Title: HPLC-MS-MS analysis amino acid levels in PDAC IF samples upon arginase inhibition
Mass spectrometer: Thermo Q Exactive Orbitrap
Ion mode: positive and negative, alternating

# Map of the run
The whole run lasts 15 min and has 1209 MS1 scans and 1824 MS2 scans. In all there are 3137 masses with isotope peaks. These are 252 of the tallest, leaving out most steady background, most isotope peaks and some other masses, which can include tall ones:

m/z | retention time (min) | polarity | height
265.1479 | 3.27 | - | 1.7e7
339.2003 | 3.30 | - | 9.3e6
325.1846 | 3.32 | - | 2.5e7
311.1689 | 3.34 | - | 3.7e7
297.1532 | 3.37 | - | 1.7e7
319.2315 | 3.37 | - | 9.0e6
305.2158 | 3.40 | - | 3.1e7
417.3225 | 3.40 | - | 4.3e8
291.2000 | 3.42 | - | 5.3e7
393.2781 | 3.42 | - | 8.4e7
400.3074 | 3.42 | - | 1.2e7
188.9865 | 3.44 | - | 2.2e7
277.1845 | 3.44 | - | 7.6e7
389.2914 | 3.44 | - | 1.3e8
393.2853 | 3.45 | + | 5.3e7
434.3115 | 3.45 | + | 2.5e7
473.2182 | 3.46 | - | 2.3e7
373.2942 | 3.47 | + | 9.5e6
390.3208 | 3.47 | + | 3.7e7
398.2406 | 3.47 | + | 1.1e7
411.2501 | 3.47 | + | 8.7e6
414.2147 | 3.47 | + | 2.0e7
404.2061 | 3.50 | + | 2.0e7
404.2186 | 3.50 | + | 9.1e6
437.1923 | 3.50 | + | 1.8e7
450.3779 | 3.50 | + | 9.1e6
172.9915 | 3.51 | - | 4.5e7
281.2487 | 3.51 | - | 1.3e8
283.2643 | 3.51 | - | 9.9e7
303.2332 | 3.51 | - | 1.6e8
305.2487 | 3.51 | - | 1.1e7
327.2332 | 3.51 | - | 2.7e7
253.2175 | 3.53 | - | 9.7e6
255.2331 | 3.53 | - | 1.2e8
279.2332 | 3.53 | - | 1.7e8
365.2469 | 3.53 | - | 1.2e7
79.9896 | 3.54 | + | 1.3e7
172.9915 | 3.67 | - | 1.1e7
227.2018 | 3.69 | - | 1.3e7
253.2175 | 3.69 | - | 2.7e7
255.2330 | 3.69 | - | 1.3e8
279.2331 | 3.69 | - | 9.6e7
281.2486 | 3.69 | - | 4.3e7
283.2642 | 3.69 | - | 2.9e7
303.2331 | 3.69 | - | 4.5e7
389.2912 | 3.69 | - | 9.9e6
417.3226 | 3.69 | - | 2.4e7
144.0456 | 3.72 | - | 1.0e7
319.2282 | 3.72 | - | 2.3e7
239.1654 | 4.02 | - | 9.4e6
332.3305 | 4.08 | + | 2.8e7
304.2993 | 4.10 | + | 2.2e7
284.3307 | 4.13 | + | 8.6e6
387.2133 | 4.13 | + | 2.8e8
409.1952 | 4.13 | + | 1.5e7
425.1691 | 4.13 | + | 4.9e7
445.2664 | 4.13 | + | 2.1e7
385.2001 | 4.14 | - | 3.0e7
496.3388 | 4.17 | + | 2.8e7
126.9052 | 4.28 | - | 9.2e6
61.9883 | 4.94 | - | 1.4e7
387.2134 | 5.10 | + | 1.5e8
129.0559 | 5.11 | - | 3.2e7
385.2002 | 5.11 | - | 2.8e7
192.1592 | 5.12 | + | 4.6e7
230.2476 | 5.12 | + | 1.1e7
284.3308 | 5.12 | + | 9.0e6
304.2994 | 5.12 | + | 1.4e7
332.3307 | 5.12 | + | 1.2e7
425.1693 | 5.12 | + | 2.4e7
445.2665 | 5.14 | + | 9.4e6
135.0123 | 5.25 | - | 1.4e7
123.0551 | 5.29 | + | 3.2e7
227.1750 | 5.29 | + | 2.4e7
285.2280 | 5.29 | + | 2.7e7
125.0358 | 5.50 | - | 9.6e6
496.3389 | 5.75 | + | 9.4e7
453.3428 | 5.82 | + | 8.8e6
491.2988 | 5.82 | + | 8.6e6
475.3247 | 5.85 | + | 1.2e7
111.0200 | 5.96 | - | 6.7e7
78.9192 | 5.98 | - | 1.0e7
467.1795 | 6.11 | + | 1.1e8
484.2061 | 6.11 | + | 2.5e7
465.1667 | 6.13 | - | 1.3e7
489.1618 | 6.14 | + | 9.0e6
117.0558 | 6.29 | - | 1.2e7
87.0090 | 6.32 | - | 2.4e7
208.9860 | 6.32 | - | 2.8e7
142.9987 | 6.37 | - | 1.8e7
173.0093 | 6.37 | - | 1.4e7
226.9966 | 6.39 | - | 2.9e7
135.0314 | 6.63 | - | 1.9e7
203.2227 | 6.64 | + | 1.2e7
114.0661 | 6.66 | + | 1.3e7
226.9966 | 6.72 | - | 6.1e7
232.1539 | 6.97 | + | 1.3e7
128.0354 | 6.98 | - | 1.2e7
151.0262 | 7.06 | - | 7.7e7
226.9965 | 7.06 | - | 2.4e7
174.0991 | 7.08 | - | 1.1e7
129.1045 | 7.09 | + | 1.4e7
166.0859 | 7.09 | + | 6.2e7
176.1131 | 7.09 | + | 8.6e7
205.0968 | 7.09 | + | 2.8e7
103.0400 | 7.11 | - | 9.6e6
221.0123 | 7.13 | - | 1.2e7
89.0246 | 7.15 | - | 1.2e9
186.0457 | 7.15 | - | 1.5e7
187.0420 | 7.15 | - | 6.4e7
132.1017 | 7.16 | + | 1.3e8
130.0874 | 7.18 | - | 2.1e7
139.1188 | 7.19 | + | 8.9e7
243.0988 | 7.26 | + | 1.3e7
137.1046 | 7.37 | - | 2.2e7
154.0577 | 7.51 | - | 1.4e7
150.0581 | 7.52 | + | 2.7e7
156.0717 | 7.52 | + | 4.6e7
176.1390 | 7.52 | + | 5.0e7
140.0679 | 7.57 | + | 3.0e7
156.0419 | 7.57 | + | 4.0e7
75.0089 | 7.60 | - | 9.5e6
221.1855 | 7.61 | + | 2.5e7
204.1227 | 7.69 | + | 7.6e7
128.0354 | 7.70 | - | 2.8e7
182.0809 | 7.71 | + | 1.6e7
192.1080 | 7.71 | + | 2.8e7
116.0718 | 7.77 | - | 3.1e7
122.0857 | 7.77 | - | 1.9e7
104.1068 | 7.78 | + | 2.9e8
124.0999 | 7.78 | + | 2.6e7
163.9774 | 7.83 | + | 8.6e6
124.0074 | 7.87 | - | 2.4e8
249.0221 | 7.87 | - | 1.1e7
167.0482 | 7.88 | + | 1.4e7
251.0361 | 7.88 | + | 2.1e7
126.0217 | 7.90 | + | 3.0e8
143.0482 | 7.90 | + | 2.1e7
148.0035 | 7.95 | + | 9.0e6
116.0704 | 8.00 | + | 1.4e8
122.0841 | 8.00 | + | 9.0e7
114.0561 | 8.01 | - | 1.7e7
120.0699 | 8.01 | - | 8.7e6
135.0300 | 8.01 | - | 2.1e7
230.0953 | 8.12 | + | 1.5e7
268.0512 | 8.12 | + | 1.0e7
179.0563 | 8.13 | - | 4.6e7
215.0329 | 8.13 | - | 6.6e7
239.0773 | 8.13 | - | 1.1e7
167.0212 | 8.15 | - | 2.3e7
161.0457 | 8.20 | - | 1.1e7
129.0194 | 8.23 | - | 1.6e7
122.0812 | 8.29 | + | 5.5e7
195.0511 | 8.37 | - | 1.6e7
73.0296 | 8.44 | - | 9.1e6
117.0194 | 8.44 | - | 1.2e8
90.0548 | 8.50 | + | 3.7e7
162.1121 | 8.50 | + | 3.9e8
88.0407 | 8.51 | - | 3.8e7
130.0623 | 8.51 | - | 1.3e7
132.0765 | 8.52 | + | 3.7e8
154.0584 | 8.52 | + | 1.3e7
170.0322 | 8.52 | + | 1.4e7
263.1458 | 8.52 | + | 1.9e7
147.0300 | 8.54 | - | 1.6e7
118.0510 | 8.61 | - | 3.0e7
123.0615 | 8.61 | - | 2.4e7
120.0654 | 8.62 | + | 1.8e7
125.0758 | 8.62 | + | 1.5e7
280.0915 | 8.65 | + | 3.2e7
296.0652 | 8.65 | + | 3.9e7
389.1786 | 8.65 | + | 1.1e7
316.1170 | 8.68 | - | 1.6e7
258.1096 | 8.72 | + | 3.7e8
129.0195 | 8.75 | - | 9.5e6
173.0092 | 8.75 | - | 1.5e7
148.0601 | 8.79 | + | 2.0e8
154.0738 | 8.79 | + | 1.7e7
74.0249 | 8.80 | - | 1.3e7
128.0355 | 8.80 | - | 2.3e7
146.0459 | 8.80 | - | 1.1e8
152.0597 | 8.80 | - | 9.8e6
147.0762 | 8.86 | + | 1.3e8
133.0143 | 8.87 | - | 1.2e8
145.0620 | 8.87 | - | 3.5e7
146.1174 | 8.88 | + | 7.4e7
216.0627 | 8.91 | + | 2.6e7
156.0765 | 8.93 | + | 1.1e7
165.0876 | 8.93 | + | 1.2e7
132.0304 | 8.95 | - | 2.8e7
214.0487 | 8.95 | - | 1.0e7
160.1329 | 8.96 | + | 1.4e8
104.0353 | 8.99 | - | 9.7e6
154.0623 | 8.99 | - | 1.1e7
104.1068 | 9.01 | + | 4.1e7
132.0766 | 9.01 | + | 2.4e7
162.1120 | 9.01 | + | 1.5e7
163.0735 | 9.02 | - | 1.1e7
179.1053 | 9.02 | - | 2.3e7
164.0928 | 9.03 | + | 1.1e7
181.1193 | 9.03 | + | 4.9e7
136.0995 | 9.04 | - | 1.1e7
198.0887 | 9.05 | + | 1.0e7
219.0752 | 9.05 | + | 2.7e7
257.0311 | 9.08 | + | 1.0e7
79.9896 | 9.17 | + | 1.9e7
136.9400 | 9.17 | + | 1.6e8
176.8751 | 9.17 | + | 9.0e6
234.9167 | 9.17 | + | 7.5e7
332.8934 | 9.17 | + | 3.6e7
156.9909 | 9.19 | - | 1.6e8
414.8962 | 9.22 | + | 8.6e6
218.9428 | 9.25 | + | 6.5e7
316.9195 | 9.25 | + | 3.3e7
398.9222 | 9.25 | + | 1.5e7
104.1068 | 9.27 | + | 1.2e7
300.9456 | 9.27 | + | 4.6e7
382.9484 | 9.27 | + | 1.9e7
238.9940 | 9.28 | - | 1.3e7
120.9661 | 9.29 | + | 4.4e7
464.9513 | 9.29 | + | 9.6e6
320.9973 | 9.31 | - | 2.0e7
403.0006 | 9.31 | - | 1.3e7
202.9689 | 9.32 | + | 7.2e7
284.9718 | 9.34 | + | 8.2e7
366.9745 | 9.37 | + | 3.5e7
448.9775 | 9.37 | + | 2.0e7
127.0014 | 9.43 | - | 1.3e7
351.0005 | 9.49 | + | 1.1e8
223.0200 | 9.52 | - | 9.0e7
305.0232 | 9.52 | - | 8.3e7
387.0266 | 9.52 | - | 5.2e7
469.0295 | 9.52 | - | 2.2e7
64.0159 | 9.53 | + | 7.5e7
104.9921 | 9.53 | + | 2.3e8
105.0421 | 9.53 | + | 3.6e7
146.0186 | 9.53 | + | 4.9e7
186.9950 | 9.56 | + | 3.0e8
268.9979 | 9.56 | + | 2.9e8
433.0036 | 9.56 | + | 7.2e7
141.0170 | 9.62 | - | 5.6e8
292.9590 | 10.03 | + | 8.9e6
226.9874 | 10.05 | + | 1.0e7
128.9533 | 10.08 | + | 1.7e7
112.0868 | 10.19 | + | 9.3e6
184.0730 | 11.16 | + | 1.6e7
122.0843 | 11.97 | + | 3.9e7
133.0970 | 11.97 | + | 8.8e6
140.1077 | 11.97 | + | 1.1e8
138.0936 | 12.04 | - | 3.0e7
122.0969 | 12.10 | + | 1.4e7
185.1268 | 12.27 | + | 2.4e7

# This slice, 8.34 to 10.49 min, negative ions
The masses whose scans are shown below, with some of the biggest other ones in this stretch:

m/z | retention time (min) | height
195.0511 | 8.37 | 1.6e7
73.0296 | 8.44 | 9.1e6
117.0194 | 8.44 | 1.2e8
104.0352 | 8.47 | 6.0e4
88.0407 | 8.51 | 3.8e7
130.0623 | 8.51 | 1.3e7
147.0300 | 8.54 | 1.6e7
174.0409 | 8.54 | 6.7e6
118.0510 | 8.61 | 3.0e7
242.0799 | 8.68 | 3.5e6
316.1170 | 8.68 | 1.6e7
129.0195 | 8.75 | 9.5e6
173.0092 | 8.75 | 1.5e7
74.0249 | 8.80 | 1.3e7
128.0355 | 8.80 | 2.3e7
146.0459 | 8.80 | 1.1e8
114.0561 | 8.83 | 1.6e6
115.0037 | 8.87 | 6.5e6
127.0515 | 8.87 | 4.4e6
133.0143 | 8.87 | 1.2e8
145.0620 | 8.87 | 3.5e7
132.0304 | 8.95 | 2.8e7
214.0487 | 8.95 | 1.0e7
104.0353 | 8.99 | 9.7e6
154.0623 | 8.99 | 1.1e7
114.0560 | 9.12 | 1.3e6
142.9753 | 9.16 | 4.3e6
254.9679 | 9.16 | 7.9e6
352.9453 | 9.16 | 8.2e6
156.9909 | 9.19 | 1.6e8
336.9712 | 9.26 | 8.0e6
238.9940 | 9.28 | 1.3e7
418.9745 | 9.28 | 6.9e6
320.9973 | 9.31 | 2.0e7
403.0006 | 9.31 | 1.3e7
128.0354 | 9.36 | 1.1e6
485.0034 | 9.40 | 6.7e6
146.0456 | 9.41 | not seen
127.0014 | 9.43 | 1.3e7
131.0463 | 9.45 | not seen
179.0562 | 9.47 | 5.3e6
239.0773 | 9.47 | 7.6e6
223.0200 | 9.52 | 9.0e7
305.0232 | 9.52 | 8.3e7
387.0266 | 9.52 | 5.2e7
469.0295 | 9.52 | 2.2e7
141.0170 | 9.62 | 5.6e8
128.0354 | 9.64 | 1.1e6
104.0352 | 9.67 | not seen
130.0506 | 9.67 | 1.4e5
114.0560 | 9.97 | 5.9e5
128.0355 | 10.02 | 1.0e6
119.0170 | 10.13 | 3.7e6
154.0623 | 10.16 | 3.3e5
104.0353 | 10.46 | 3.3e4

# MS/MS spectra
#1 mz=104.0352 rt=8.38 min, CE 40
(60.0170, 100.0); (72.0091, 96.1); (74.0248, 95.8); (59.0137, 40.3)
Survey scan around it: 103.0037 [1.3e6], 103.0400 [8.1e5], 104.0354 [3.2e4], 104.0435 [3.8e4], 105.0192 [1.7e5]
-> Likely SERINE, NC(CO)C(=O)O (C3H7NO3, [M-H]-). The spectrum may be mixed.
Candidates for C3H7NO3 [M-H]-, with the chance of each: SERINE, NC(CO)C(=O)O, p=87% | not listed, p=13%
Peak assignments: 59.0137 = C2H3O2- acetate or sugar cross-ring ion | 72.0091 = C2H2NO2- (CH4O lost) | 74.0248 = C2H4NO2- glycinate

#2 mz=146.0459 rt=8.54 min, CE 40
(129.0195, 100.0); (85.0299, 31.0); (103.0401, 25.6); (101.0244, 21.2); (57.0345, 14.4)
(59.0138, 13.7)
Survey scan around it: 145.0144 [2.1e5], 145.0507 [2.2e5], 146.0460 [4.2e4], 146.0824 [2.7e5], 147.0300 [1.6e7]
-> Mass differences fit NH3 to 129.0195. By mass alone: 129.0195 C5H5O4-, 103.0401 C4H7O3-, 101.0244 C4H5O3-, 85.0299 C4H5O2-, 59.0138 C2H3O2-, 57.0345 C3H5O-. The spectrum may be mixed.

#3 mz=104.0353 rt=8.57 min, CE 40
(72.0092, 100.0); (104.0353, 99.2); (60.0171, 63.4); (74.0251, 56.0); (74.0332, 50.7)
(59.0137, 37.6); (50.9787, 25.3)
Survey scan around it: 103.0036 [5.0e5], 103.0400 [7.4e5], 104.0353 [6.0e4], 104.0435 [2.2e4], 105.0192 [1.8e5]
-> [M-H]- of C3H7NO3; best candidate, uncertain: SERINE, NC(CO)C(=O)O.
Candidates for C3H7NO3 [M-H]-, with the chance of each: SERINE, NC(CO)C(=O)O, p=56% | not listed, p=44%
Peak assignments: 59.0137 = C2H3O2- (CH3NO lost) | 72.0092 = C2H2NO2- (CH4O lost) | 74.0251 = C2H4NO2- (CH2O lost) | 104.0353 = precursor

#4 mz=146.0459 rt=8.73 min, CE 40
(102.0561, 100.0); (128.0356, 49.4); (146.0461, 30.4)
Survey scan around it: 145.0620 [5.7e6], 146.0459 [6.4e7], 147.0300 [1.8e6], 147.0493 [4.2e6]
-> [M-H]- of C5H9NO4: glutamic acid, NC(CCC(=O)O)C(=O)O. Likely class: Carboxylic acids and derivatives.
Candidates for C5H9NO4 [M-H]-, with the chance of each: glutamic acid, NC(CCC(=O)O)C(=O)O, p=96% | not listed, p=4%
Peak assignments: 102.0561 = C4H8NO2- (CO2 lost) | 128.0356 = C5H6NO3- (H2O lost) | 146.0461 = precursor

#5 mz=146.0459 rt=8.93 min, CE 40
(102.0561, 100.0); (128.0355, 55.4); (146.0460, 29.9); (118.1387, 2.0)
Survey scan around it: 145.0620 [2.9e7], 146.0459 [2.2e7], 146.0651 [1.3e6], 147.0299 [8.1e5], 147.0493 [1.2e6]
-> [M-H]- of C5H9NO4; a weak lead is glutamic acid, NC(CCC(=O)O)C(=O)O or something close to it.
Candidates for C5H9NO4 [M-H]-, with the chance of each: glutamic acid, NC(CCC(=O)O)C(=O)O, p=48% | threo-beta-Methylaspartic acid, CC(C(=O)O)C(N)C(=O)O, p=8% | 3-Aminopentanedioic acid, NC(CC(=O)O)CC(=O)O, p=6% | not listed, p=38%
Peak assignments: 102.0561 = C4H8NO2- (CO2 lost) | 128.0355 = C5H6NO3- (H2O lost) | 146.0460 = precursor

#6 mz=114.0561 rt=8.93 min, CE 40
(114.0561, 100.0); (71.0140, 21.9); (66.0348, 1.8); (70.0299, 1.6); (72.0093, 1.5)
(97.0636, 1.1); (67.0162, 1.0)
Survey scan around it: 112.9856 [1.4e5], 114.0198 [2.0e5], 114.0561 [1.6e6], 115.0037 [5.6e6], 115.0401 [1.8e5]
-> Ion C5H8NO2-, likely [M-H]- of C5H9NO2; structure open.
Peak assignments: 66.0348 = C4H4N- (CH4O2 lost) | 70.0299 = C3H4NO- (C2H4O lost) | 71.0140 = C3H3O2- (C2H5N lost) | 72.0093 = C2H2NO2- (C3H6 lost) | 114.0561 = precursor

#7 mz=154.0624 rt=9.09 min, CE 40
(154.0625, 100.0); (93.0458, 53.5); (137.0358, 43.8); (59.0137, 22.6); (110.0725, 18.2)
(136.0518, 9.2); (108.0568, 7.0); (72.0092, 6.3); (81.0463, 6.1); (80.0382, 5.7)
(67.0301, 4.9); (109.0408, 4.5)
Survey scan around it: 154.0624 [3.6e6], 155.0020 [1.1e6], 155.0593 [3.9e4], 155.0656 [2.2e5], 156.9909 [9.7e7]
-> Level 2: histidine | C6H9N3O2 | [M-H]- | NC(Cc1cnc[nH]1)C(=O)O.
Peak assignments: 67.0301 = C3H3N2- (C3H5NO2 lost) | 72.0092 = C2H2NO2- (C4H6N2 lost) | 80.0382 = C4H4N2-• | 81.0463 = C4H5N2- from *Cc1cnc[nH]1 | 93.0458 = C5H5N2- (CH3NO2 lost) | 108.0568 = C5H6N3- (CH2O2 lost) | 109.0408 = C5H5N2O- (CH3NO lost) | 110.0725 = C5H8N3- (CO2 lost) | 136.0518 = C6H6N3O- (H2O lost) | 137.0358 = C6H5N2O2- (NH3 lost) | 154.0625 = precursor

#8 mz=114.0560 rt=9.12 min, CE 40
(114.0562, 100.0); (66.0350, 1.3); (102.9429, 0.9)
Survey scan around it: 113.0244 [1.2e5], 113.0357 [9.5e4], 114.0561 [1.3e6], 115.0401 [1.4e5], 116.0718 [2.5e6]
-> Ion C5H8NO2-, likely [M-H]- of C5H9NO2; structure open. This scan alone may not settle the call.
Candidates for C5H9NO2 [M-H]-, with the chance of each: N-(3-oxo-propylidenyl)-ethanolamine, O=CCC=NCCO, p=7% | CC(O)CC1NC1=O (in silico), p=4% | not listed, p=89%
Peak assignments: 66.0350 = C4H4N- (CH4O2 lost) | 114.0562 = precursor

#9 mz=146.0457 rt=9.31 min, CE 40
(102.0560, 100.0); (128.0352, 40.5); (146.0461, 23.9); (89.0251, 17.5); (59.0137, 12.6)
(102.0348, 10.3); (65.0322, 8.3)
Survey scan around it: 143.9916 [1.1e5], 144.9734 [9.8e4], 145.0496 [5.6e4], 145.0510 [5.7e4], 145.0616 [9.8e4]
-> Likely glutamic acid, NC(CCC(=O)O)C(=O)O (C5H9NO4, [M-H]-). Likely class: Carboxylic acids and derivatives.
Candidates for C5H9NO4 [M-H]-, with the chance of each: glutamic acid, NC(CCC(=O)O)C(=O)O, p=85% | not listed, p=15%
Peak assignments: 59.0137 = C2H3O2- acetate or sugar cross-ring ion | 89.0251 = C3H5O3- (C2H3NO lost) | 102.0560 = C4H8NO2- (CO2 lost) | 128.0352 = C5H6NO3- (H2O lost) | 146.0461 = precursor

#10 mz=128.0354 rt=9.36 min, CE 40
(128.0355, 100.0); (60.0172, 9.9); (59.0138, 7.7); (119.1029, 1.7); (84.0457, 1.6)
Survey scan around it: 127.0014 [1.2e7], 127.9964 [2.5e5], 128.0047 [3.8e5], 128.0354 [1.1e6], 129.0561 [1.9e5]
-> Tentative composition C5H6NO3-.

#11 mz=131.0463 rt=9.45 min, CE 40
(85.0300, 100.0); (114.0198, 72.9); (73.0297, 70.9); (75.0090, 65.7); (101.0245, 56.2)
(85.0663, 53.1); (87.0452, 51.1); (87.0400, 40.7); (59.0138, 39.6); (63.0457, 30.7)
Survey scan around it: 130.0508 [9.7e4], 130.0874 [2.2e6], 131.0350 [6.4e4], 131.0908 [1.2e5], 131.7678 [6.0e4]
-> Ion C4H7N2O3-, likely [M-H]- of C4H8N2O3; structure open.

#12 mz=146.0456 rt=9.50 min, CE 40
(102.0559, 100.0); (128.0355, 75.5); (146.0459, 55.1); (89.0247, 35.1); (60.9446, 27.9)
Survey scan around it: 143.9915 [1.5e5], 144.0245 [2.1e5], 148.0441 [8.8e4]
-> Ion C5H8NO4-, likely [M-H]- of C5H9NO4; structure open.
Candidates for C5H9NO4 [M-H]-, with the chance of each: glutamic acid, NC(CCC(=O)O)C(=O)O, p=18% | threo-beta-Methylaspartic acid, CC(C(=O)O)C(N)C(=O)O, p=7% | 3-Aminopentanedioic acid, NC(CC(=O)O)CC(=O)O, p=4% | not listed, p=71%
Peak assignments: 89.0247 = C3H5O3- (C2H3NO lost) | 102.0559 = C4H8NO2- (CO2 lost) | 128.0355 = C5H6NO3- (H2O lost) | 146.0459 = precursor

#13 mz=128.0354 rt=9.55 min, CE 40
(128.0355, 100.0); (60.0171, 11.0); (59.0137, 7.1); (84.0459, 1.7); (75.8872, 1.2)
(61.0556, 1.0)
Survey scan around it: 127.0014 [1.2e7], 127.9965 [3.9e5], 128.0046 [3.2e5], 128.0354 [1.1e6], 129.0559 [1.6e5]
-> Tentative composition C5H6NO3-.

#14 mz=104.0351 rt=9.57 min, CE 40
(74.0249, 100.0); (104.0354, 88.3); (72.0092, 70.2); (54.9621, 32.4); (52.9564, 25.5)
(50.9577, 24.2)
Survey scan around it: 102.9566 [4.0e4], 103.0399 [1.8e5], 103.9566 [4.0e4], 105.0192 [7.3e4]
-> [M-H]- of C3H7NO3; a weak lead is SERINE, NC(CO)C(=O)O or something close to it.
Candidates for C3H7NO3 [M-H]-, with the chance of each: SERINE, NC(CO)C(=O)O, p=48% | 2,3-dihydroxypropanamide, NC(=O)C(O)CO, p=8% | not listed, p=44%
Peak assignments: 72.0092 = C2H2NO2- (CH4O lost) | 74.0249 = C2H4NO2- (CH2O lost) | 104.0354 = precursor

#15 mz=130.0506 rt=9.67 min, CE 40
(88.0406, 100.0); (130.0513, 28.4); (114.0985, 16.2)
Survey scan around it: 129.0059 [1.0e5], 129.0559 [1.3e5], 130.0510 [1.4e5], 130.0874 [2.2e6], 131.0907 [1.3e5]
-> Tentative composition C5H8NO3-. The spectrum may be mixed.
Peak assignments: 88.0406 = C3H6NO2- (C2H2O lost) | 130.0513 = precursor

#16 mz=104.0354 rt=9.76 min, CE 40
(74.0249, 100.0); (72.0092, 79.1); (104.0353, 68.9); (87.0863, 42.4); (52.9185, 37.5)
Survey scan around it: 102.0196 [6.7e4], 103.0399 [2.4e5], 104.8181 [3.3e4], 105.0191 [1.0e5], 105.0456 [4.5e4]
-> Ion C3H6NO3-, likely [M-H]- of C3H7NO3; structure open.
Candidates for C3H7NO3 [M-H]-, with the chance of each: SERINE, NC(CO)C(=O)O, p=20% | 2,3-dihydroxypropanamide, NC(=O)C(O)CO, p=5% | not listed, p=75%
Peak assignments: 72.0092 = C2H2NO2- (CH4O lost) | 74.0249 = C2H4NO2- (CH2O lost) | 104.0353 = precursor

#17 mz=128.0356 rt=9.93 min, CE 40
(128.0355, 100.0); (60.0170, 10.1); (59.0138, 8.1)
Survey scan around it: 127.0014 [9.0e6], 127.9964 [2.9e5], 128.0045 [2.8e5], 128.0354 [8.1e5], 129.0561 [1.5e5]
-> Tentative composition C5H6NO3-.

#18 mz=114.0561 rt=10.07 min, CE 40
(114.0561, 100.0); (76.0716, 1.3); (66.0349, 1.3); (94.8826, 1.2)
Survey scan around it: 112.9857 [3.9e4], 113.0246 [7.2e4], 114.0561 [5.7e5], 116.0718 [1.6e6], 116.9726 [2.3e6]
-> Composition C5H8NO2-; not identified further. This scan alone may not settle the call.

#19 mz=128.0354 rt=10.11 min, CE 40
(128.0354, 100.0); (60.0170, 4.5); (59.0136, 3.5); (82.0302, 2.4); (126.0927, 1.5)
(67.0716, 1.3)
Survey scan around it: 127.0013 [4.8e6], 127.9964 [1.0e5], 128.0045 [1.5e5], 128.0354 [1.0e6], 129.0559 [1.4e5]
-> Tentative composition C5H6NO3-. This scan alone may not settle the call.

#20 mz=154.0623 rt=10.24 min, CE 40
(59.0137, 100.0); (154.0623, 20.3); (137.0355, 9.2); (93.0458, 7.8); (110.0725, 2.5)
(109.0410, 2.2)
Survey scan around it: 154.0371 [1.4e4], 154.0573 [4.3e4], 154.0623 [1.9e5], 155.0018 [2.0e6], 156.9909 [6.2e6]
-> Composition C6H8N3O2-; not identified further.
Peak assignments: 59.0137 = C2H3O2- (C4H5N3 lost) | 93.0458 = C5H5N2- (CH3NO2 lost) | 137.0355 = C6H5N2O2- (NH3 lost) | 154.0623 = precursor

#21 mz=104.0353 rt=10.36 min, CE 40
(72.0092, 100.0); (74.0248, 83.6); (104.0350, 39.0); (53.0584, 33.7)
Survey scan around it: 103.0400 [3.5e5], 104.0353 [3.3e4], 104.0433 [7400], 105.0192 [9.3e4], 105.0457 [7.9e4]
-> Ion C3H6NO3-, likely [M-H]- of C3H7NO3; structure open.
Candidates for C3H7NO3 [M-H]-, with the chance of each: SERINE, NC(CO)C(=O)O, p=48% | 2,3-dihydroxypropanamide, NC(=O)C(O)CO, p=9% | not listed, p=43%
Peak assignments: 72.0092 = C2H2NO2- (CH4O lost) | 74.0248 = C2H4NO2- (CH2O lost) | 104.0350 = precursor

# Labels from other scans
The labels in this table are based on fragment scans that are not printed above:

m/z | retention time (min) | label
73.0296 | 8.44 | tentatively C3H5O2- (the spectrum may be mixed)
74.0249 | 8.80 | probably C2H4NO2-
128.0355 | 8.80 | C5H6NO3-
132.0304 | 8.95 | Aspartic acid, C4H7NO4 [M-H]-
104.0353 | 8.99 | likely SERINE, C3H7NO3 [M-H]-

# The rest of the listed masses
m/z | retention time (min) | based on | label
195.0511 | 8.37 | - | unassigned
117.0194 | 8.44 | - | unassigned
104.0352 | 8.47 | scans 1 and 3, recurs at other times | likely SERINE, C3H7NO3 [M-H]- (the spectrum may be mixed) (perhaps background, or a peak's tail)
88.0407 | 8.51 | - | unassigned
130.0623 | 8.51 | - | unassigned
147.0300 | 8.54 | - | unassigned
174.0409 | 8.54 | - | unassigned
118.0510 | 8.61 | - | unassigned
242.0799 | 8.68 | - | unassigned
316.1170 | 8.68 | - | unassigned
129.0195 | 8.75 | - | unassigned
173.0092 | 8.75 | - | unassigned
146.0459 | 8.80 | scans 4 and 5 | glutamic acid, C5H9NO4 [M-H]-
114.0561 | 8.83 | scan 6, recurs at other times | probably C5H9NO2 [M-H]- (perhaps background, or a peak's tail)
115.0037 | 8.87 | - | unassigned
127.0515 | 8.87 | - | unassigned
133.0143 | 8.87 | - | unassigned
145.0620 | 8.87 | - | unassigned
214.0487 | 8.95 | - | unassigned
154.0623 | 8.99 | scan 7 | putatively histidine, C6H9N3O2 [M-H]-
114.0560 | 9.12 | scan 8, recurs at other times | probably C5H9NO2 [M-H]- (perhaps background, or a peak's tail)
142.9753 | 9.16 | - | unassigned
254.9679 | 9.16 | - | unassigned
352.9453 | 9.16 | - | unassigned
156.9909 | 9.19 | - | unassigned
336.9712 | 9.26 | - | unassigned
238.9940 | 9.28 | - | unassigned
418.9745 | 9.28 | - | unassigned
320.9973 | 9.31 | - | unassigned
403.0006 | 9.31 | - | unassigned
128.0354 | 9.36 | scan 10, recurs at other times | tentatively C5H6NO3- (perhaps background, or a peak's tail)
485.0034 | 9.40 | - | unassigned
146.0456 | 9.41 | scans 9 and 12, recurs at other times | likely glutamic acid, C5H9NO4 [M-H]- (not in the survey scan, so doubtful) (perhaps background, or a peak's tail)
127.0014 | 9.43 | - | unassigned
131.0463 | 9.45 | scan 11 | probably C4H8N2O3 [M-H]- (not in the survey scan, so doubtful)
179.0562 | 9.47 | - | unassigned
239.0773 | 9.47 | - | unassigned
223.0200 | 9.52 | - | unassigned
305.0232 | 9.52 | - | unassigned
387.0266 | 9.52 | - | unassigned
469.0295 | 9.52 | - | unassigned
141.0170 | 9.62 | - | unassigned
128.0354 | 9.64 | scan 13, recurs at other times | tentatively C5H6NO3- (perhaps background, or a peak's tail)
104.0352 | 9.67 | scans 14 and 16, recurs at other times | tentatively SERINE or an isomer, C3H7NO3 [M-H]- (not in the survey scan, so doubtful) (perhaps background, or a peak's tail)
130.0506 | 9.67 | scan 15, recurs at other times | tentatively C5H8NO3- (the spectrum may be mixed) (perhaps background, or a peak's tail)
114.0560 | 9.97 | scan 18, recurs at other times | probably C5H8NO2- (perhaps background, or a peak's tail)
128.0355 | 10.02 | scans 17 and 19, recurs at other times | tentatively C5H6NO3- (perhaps background, or a peak's tail)
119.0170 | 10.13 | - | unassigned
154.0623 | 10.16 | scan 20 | C6H8N3O2-
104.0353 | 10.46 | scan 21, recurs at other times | probably C3H7NO3 [M-H]- (perhaps background, or a peak's tail)